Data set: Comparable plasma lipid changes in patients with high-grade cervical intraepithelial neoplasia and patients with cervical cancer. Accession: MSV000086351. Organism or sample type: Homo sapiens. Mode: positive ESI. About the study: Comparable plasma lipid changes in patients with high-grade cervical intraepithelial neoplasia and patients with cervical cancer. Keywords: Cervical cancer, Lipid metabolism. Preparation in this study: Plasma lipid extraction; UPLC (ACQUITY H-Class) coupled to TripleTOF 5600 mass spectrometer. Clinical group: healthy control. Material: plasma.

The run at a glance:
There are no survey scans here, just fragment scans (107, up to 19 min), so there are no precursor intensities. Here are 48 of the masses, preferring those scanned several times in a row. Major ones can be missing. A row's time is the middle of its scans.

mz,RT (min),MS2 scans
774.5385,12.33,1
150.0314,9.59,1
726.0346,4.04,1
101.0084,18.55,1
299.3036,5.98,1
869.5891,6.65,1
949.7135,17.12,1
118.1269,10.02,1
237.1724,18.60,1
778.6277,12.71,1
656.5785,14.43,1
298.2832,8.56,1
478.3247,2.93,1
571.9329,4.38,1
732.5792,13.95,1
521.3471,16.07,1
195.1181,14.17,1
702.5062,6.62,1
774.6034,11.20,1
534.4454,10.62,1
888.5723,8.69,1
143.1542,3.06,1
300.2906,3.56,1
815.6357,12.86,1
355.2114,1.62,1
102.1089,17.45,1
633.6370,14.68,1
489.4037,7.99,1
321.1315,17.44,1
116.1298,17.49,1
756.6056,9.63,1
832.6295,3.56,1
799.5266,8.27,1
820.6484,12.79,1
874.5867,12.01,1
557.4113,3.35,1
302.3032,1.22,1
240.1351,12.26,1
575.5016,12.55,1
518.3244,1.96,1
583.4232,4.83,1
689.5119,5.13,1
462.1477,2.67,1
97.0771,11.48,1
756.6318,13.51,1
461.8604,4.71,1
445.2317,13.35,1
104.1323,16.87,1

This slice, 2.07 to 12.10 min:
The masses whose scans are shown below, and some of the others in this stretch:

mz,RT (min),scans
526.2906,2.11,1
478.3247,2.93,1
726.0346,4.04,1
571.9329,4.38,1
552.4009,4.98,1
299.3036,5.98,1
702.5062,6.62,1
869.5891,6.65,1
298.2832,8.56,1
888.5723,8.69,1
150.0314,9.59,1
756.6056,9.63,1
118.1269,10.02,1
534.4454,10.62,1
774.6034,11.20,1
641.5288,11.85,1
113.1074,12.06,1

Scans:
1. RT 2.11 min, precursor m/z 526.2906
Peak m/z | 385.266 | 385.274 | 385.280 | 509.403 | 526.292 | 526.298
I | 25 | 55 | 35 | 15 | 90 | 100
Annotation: Precursor loses C2H8NO4P to 385.274. Tentative composition C27H45NO7P+.

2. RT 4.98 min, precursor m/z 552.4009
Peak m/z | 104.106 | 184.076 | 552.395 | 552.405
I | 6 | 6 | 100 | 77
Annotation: The ion is C28H59NO7P+.

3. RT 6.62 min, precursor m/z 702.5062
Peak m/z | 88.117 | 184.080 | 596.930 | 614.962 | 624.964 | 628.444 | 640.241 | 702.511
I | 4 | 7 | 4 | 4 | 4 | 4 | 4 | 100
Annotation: Tentative composition C38H73NO8P+. This scan alone may not settle the call.

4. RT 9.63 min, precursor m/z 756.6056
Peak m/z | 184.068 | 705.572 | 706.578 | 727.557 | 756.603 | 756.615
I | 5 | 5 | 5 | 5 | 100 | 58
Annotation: Tentative composition C44H85NO6P+. What was isolated is the M+2 isotope of that ion.

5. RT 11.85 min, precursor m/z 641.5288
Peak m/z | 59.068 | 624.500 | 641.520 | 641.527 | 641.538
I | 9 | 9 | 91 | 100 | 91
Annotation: Reads as inorganic or metal-containing ion.

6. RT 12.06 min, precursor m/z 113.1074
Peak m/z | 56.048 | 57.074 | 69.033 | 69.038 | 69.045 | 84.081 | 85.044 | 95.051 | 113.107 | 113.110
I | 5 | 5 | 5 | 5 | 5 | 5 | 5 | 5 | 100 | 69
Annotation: [M+H]+ of C6H12N2; best candidate, uncertain: 1,4-Diazabicyclo[2.2.2]octane, C1CN2CCN1CC2.

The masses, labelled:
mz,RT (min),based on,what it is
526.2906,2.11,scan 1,tentatively C27H45NO7P+
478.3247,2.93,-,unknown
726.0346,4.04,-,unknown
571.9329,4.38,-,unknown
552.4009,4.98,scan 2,C28H59NO7P+
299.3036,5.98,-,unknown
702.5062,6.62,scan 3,tentatively C38H73NO8P+
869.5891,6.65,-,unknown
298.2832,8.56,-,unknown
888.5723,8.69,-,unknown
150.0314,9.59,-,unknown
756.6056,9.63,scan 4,perhaps an isotope peak of C44H85NO6P+
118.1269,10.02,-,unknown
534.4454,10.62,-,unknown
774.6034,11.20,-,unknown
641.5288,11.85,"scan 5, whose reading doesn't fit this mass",unknown
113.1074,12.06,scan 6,"tentatively 1,4-Diazabicyclo[2.2.2]octane, C6H12N2 [M+H]+, usually a lab contaminant"